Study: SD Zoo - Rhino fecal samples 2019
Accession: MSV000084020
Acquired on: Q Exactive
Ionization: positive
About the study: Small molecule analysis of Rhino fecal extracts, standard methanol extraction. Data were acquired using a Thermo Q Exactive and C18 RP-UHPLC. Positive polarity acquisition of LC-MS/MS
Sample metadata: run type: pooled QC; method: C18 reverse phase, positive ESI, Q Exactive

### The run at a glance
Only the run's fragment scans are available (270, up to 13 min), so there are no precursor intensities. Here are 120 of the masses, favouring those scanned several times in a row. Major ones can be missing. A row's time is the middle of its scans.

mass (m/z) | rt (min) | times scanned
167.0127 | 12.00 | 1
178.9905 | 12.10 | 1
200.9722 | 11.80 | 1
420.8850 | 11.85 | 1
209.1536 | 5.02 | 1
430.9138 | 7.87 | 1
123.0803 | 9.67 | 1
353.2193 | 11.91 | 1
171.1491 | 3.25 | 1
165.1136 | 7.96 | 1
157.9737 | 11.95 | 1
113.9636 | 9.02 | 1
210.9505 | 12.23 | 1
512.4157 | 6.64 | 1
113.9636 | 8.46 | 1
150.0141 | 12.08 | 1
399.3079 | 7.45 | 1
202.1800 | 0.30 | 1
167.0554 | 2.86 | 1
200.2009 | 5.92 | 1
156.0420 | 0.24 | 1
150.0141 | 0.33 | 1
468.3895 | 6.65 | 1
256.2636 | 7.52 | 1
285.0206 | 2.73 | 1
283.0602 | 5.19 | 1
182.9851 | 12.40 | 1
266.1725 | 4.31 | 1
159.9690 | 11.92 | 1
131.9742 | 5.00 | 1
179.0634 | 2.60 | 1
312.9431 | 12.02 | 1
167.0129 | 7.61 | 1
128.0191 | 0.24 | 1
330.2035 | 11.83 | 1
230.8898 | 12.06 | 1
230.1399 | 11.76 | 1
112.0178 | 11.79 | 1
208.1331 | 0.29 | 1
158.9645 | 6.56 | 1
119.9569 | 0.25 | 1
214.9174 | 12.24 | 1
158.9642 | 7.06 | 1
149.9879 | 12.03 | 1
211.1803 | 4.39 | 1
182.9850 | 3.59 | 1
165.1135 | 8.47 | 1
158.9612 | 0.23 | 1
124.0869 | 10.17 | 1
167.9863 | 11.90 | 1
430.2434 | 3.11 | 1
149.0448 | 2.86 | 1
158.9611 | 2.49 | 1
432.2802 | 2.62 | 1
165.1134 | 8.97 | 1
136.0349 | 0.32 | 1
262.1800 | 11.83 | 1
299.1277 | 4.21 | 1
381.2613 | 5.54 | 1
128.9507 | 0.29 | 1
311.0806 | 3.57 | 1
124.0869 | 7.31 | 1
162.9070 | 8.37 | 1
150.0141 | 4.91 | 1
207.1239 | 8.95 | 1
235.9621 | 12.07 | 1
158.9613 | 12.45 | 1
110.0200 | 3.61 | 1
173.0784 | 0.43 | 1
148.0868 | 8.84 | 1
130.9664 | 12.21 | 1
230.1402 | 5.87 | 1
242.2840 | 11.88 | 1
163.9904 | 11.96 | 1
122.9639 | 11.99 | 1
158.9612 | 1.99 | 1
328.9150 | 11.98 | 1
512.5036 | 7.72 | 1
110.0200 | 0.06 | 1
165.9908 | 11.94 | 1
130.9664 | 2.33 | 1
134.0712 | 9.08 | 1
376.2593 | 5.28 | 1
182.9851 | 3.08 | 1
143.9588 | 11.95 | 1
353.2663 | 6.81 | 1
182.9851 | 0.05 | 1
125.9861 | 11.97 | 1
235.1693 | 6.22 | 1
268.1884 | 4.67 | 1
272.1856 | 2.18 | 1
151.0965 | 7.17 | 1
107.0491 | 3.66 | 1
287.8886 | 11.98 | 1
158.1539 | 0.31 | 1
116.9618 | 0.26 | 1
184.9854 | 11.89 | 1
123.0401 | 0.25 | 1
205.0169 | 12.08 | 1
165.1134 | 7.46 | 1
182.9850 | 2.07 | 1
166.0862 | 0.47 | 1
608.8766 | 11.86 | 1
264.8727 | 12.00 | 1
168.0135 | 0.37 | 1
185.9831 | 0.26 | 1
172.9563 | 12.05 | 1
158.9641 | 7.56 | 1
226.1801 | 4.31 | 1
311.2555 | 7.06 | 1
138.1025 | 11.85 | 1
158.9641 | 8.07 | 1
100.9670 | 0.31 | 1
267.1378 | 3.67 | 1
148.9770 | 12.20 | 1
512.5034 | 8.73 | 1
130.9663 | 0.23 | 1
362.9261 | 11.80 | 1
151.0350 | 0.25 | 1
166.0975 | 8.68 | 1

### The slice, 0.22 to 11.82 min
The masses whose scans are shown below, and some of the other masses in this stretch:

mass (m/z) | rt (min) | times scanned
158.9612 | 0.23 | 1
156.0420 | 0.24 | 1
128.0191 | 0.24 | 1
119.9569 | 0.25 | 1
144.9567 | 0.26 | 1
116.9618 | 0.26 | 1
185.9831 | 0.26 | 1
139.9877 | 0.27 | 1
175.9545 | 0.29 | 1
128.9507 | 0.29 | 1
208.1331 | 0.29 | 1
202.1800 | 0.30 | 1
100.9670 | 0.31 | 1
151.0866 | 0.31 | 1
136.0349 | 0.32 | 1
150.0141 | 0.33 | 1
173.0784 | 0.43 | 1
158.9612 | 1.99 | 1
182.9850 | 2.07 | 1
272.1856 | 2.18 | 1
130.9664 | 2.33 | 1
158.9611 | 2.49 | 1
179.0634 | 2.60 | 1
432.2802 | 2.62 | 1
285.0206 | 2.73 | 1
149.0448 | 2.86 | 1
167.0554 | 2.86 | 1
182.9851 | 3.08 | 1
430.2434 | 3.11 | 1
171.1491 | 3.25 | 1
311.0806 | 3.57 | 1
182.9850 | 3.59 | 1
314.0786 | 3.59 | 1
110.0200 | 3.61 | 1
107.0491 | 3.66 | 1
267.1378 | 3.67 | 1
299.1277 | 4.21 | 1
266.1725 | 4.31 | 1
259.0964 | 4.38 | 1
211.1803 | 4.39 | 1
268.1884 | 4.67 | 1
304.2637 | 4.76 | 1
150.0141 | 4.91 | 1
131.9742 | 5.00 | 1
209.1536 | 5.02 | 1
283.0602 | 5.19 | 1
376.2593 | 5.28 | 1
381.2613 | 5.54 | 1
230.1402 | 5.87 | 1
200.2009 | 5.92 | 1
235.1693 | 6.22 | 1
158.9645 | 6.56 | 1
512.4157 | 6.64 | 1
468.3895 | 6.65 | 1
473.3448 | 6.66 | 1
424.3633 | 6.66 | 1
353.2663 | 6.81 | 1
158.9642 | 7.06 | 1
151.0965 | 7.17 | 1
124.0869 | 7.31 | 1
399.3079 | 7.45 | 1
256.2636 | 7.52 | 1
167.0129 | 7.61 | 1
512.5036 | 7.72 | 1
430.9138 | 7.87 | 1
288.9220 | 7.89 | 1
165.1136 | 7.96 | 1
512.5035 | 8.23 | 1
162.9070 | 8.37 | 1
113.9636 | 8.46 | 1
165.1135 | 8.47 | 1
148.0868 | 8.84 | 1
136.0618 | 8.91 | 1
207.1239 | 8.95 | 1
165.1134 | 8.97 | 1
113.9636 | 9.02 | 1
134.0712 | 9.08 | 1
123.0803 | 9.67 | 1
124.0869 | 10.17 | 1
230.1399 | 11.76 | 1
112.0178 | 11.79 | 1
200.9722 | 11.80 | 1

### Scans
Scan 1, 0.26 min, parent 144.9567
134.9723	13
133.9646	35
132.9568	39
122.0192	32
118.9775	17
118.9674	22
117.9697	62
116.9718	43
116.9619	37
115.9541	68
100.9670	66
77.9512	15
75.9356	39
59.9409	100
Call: Likely inorganic or metal-containing ion. Estimated probability 0.80.

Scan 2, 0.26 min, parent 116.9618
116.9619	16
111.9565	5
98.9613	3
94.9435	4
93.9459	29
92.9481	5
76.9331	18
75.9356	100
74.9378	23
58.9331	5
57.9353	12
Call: Likely inorganic or metal-containing ion. Estimated probability 0.80.

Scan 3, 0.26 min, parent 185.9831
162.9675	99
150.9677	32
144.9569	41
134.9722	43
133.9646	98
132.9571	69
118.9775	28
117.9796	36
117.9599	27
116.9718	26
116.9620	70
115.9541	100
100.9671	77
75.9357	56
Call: Likely inorganic or metal-containing ion. Estimated probability 0.80.

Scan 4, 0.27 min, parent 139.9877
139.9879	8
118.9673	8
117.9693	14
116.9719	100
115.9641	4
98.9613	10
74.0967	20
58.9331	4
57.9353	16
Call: Likely inorganic or metal-containing ion. Estimated probability 0.80.

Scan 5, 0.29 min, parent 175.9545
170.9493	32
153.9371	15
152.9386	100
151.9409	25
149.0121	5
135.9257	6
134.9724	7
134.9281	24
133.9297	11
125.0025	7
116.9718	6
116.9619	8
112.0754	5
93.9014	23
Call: Likely inorganic or metal-containing ion. Estimated probability 0.80.

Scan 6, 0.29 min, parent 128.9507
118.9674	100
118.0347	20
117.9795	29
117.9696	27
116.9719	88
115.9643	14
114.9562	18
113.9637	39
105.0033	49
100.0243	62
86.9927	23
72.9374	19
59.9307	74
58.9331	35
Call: Likely inorganic or metal-containing ion. Estimated probability 0.80.

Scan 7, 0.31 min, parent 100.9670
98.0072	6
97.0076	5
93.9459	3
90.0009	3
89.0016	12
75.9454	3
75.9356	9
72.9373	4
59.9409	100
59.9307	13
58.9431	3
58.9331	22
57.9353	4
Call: Likely inorganic or metal-containing ion. Estimated probability 0.80.

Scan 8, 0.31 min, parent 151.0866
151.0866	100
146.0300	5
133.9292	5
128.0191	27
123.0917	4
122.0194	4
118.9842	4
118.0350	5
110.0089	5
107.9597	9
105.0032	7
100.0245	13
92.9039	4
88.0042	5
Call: Ion formula C8H11N2O+; adduct and structure open. Another ion of the same compound would help confirm this.

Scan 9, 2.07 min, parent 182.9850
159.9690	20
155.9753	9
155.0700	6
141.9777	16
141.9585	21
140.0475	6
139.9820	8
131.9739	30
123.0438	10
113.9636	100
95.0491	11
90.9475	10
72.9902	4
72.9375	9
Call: Likely inorganic or metal-containing ion. Estimated probability 0.80.

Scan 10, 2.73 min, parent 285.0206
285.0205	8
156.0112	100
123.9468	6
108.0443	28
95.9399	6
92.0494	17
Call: Sulfachloropyridazine, Nc1ccc(S(=O)(=O)Nc2ccc(Cl)nn2)cc1; C10H9ClN4O2S, [M+H]+. No standard was run. Estimated probability 0.90. Class: Benzene and substituted derivatives.
Ranked candidates for C10H9ClN4O2S [M+H]+: Sulfachloropyridazine, Nc1ccc(S(=O)(=O)Nc2ccc(Cl)nn2)cc1, p=0.90; Sulfaclozine, Nc1ccc(S(=O)(=O)Nc2cncc(Cl)n2)cc1, p=0.04; other, p=0.06
Peak formulas, by exact mass: 92.0494 = C6H6N+ (*c1ccc(N)cc1); 108.0443 = C6H6NO+; 156.0112 = C6H6NO2S+ (*S(=O)(=O)c1ccc(N)cc1); 285.0205 = precursor

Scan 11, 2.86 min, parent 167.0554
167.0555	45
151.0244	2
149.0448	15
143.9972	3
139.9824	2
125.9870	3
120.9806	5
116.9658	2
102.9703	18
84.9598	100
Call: Precursor loses H2O to 149.0448.

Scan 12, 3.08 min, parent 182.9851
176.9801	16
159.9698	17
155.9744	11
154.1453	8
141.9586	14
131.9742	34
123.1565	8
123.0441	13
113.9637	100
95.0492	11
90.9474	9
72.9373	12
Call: Likely inorganic or metal-containing ion. Estimated probability 0.80.

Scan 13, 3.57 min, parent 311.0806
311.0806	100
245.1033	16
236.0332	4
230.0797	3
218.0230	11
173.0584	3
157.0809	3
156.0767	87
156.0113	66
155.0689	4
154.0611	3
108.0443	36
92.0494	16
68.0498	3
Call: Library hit: Sulfadimethoxine; C12H14N4O4S; [M+H]+; COc1cc(NS(=O)(=O)c2ccc(N)cc2)nc(OC)n1. The isomer Sulfadoxine (COc1ncnc(NS(=O)(=O)c2ccc(N)cc2)c1OC) fits about as well.
Peak formulas, by exact mass: 92.0494 = C6H6N+; 108.0443 = C6H6NO+; 154.0611 = C6H8N3O2+; 156.0113 = C6H6NO2S+; 156.0767 = C6H10N3O2+; 218.0230 = C6H8N3O4S+; 245.1033 = C12H13N4O2+; 311.0806 = precursor

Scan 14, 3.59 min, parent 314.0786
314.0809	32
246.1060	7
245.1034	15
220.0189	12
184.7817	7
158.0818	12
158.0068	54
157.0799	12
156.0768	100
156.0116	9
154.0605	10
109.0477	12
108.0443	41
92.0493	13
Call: No annotation.

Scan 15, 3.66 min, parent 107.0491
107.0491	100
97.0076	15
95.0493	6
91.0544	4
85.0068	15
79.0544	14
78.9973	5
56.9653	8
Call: Ion formula C7H7O+; adduct and structure open.

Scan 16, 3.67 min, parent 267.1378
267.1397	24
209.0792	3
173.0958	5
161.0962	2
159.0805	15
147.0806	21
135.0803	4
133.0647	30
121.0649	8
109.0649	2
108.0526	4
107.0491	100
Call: Ion formula C18H19O2+; adduct and structure open. Estimated probability 1.00.
Peak formulas, by exact mass: 107.0491 = C7H7O+; 121.0649 = C8H9O+; 133.0647 = C9H9O+; 147.0806 = C10H11O+; 159.0805 = C11H11O+; 173.0958 = C12H13O+; 267.1397 = precursor

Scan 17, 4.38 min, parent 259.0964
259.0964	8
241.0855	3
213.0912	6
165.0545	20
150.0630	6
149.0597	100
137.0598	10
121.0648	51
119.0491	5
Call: O-Desmethylangolensin, CC(C(=O)c1ccc(O)cc1O)c1ccc(O)cc1; C15H14O4, [M+H]+. No standard was run. Estimated probability 0.97.
Ranked candidates for C15H14O4 [M+H]+: O-Desmethylangolensin, CC(C(=O)c1ccc(O)cc1O)c1ccc(O)cc1, p=0.97; other, p=0.03
Peak formulas, by exact mass: 119.0491 = C8H7O+; 121.0648 = C8H9O+ (*C(C)c1ccc(O)cc1); 137.0598 = C8H9O2+; 149.0597 = C9H9O2+ (*C(=O)C(C)c1ccc(O)cc1); 165.0545 = C9H9O3+ (*C(C)C(=O)c1ccc(O)cc1O); 213.0912 = C14H13O2+; 259.0964 = precursor

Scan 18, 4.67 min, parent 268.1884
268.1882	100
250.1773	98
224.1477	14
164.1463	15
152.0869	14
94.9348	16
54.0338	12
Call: Ion formula probably C13H27NNaO3+. This scan alone may not settle the call. Estimated probability 0.73.
Peak formulas, by exact mass: 54.0338 = C3H4N+; 250.1773 = C13H25NNaO2+; 268.1882 = precursor

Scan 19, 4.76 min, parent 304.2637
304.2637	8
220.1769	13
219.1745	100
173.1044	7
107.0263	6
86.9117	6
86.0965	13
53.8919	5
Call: Likely formula C20H33NO ([M+H]+, ion C20H34NO+). Estimated probability 0.97.
Peak formulas, by exact mass: 86.0965 = C5H12N+; 219.1745 = C15H23O+; 304.2637 = precursor

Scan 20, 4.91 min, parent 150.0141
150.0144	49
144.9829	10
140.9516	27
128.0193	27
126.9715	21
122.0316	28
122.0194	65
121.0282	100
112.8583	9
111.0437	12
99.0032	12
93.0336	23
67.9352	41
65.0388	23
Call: Precursor loses CO to 122.0194.

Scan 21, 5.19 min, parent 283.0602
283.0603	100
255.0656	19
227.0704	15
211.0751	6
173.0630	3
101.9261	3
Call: Likely formula C16H10O5 ([M+H]+, ion C16H11O5+). Estimated probability 0.72.
Peak formulas, by exact mass: 211.0751 = C14H11O2+; 227.0704 = C14H11O3+; 255.0656 = C15H11O4+; 283.0603 = precursor

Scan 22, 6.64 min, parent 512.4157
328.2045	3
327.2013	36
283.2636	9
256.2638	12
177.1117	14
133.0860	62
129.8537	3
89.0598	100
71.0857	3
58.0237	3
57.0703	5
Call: Likely formula C26H54O8 ([M+NH4]+, ion C26H58NO8+). Estimated probability 0.95. Class: Organooxygen compounds.
Peak formulas, by exact mass: 57.0703 = C4H9+; 89.0598 = C4H9O2+; 133.0860 = C6H13O3+; 177.1117 = C8H17O4+; 256.2638 = C16H34NO+; 327.2013 = C14H31O8+

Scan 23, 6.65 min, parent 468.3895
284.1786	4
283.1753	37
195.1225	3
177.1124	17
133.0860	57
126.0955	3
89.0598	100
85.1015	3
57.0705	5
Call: Likely formula C24H50O7 ([M+NH4]+, ion C24H54NO7+). Estimated probability 0.84. Class: Organooxygen compounds.
Ranked candidates for C24H50O7 [M+NH4]+: Hexaethylene glycol monododecyl ether, CCCCCCCCCCCCOCCOCCOCCOCCOCCOCCO, p=0.38; CCCCCCCCCCC(C)OCCOCCOCCOCCOCCOCCO (in silico), p=0.05; other, p=0.57
Peak formulas, by exact mass: 57.0705 = C4H9+; 283.1753 = C12H27O7+

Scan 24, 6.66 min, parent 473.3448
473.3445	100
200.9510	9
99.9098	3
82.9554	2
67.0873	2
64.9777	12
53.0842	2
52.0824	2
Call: Elutes with scan 23, and together they fit one molecule, C24H50O7, as [M+NH4]+ there and [M+Na]+ here. So this ion is probably C24H50NaO7+.

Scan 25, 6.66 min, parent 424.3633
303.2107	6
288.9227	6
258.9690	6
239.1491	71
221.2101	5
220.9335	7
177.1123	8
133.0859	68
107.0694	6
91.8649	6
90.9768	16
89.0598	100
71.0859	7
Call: [M+NH4]+ of C22H46O6; probably Laureth-5, CCCCCCCCCCCCOCCOCCOCCOCCOCCO or a near isomer. Estimated probability 0.77.
Ranked candidates for C22H46O6 [M+NH4]+: Laureth-5, CCCCCCCCCCCCOCCOCCOCCOCCOCCO, p=0.48; CCCCCCCCCCC(C)OCCOCCOCCOCCOCCO, p=0.17; CCCCCCCCCC(CC)OCCOCCOCCOCCOCCO, p=0.09; CCCCCCCC(CCCC)OCCOCCOCCOCCOCCO, p=0.04; other, p=0.22
Peak formulas, by exact mass: 71.0859 = C5H11+; 107.0694 = C4H11O3+; 239.1491 = C10H23O6+

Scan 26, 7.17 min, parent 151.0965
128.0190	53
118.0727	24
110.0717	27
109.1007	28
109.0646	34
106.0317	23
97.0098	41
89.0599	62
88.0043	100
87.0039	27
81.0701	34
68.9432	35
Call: Likely formula C6H14O4 ([M+H]+, ion C6H15O4+). Much of the strong signal is not assigned to this ion.

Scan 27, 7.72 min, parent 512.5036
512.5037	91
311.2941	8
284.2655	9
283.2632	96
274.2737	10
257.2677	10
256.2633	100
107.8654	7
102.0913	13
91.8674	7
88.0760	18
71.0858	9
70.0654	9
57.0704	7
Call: Ion formula C32H66NO3+; adduct and structure open. Estimated probability 0.99.
Peak formulas, by exact mass: 57.0704 = C4H9+; 70.0654 = C4H8N+; 71.0858 = C5H11+; 88.0760 = C4H10NO+; 102.0913 = C5H12NO+; 256.2633 = C16H34NO+; 274.2737 = C16H36NO2+; 283.2632 = C18H35O2+; 311.2941 = C20H39O2+; 512.5037 = precursor

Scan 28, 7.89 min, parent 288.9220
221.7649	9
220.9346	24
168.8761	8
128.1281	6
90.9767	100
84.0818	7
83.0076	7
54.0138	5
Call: Likely inorganic or metal-containing ion. Estimated probability 0.65.

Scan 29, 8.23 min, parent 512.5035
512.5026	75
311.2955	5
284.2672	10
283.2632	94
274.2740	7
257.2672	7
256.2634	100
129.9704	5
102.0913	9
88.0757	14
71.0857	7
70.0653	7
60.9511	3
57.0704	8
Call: Ion formula C32H66NO3+; adduct and structure open. Estimated probability 0.99.
Peak formulas, by exact mass: 57.0704 = C4H9+; 70.0653 = C4H8N+; 71.0857 = C5H11+; 88.0757 = C4H10NO+; 102.0913 = C5H12NO+; 256.2634 = C16H34NO+; 274.2740 = C16H36NO2+; 283.2632 = C18H35O2+; 311.2955 = C20H39O2+; 512.5026 = precursor

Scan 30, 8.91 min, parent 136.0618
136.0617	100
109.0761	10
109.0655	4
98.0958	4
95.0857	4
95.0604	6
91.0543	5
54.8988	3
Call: Ion formula probably C5H6N5+. This scan alone may not settle the call.

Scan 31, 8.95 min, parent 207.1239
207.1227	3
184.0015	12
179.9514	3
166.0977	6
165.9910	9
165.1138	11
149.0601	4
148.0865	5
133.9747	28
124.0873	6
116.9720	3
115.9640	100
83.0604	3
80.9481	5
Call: Ion formula C10H15N4O+; adduct and structure open. Another ion of the same compound would help confirm this. Much of the strong signal is not assigned to this ion.

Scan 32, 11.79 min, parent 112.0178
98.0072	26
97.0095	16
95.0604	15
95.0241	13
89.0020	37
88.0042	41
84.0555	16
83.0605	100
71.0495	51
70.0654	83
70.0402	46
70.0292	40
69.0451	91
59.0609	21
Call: Unknown.

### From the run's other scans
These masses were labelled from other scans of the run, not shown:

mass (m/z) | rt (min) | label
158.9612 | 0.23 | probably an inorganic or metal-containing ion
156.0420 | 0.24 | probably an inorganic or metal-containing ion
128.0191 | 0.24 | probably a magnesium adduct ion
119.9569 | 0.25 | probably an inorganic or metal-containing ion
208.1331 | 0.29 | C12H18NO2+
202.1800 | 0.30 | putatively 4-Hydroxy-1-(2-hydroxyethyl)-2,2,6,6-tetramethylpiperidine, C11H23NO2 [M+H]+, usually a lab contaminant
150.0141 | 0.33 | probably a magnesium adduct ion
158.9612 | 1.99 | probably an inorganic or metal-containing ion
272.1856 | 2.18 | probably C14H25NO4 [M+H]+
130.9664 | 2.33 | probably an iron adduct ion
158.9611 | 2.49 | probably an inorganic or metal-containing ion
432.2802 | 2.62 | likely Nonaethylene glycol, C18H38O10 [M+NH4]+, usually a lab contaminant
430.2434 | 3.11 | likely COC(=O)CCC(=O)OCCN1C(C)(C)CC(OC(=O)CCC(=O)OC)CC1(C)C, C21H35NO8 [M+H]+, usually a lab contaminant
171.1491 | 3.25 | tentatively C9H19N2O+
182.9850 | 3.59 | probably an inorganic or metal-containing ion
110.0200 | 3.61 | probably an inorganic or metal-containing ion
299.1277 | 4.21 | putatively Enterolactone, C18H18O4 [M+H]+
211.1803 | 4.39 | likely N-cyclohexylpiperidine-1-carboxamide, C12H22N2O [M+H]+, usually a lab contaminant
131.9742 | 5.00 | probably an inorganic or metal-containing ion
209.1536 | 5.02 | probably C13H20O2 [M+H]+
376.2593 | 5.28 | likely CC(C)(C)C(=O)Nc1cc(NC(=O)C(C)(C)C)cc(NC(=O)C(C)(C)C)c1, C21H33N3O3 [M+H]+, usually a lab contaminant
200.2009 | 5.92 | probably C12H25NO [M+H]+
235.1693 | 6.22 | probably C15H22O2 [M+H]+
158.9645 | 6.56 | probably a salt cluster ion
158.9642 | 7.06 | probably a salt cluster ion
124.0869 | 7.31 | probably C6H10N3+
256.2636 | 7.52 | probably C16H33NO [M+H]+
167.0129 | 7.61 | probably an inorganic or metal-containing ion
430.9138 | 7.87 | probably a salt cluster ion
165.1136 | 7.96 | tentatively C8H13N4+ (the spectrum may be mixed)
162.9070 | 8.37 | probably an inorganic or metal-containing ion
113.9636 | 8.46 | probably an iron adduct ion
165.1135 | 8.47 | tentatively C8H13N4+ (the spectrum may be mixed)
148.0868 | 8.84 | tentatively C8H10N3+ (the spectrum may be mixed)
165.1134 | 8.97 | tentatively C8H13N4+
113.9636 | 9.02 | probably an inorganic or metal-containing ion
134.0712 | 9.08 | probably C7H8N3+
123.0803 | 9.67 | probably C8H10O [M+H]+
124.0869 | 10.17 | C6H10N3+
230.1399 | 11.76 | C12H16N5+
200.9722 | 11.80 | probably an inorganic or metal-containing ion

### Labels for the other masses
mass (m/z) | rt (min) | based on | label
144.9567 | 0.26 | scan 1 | probably an inorganic or metal-containing ion
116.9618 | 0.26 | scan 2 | probably an inorganic or metal-containing ion
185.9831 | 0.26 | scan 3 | probably an inorganic or metal-containing ion
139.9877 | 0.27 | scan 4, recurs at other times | probably an inorganic or metal-containing ion (perhaps background, or a peak's tail)
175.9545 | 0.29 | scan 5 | probably an inorganic or metal-containing ion
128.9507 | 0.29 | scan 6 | probably an inorganic or metal-containing ion
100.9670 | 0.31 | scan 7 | probably an inorganic or metal-containing ion
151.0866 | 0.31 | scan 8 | probably C8H11N2O+
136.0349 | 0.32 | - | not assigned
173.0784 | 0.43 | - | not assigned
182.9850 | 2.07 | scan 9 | probably an inorganic or metal-containing ion
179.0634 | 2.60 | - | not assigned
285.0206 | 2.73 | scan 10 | Sulfachloropyridazine, C10H9ClN4O2S [M+H]+, often an added standard
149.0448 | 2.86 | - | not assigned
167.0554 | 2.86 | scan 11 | not assigned
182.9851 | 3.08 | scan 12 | probably an inorganic or metal-containing ion
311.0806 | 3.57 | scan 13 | putatively Sulfadimethoxine or an isomer, C12H14N4O4S [M+H]+, often an added standard
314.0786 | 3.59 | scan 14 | not assigned
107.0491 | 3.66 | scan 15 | probably C7H7O+
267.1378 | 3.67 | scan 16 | C18H19O2+
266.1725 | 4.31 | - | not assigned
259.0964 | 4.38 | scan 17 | O-Desmethylangolensin, C15H14O4 [M+H]+
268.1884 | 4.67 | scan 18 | tentatively C13H27NNaO3+
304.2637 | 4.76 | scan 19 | probably C20H33NO [M+H]+
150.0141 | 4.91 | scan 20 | not assigned
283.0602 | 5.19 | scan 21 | probably C16H10O5 [M+H]+
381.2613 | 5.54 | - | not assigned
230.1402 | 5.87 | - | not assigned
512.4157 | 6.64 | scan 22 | probably C26H54O8 [M+NH4]+
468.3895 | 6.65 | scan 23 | probably C24H50O7 [M+NH4]+
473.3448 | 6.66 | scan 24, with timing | probably [M+Na]+ of the molecule that gives 468.3895 (C24H50O7)
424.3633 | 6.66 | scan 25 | likely Laureth-5 or an isomer, C22H46O6 [M+NH4]+, usually a lab contaminant
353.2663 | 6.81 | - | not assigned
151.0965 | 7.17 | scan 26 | probably C6H14O4 [M+H]+ (the spectrum may be mixed)
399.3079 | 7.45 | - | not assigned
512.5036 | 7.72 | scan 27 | C32H66NO3+
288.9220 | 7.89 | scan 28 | probably an inorganic or metal-containing ion
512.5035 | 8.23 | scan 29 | C32H66NO3+
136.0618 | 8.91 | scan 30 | tentatively C5H6N5+
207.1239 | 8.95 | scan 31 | probably C10H15N4O+ (the spectrum may be mixed)
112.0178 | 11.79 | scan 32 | not assigned

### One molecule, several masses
- At 6.65 min, 2 masses probably come from one molecule, C24H50O7: 468.3895 [M+NH4]+ and 473.3448 [M+Na]+.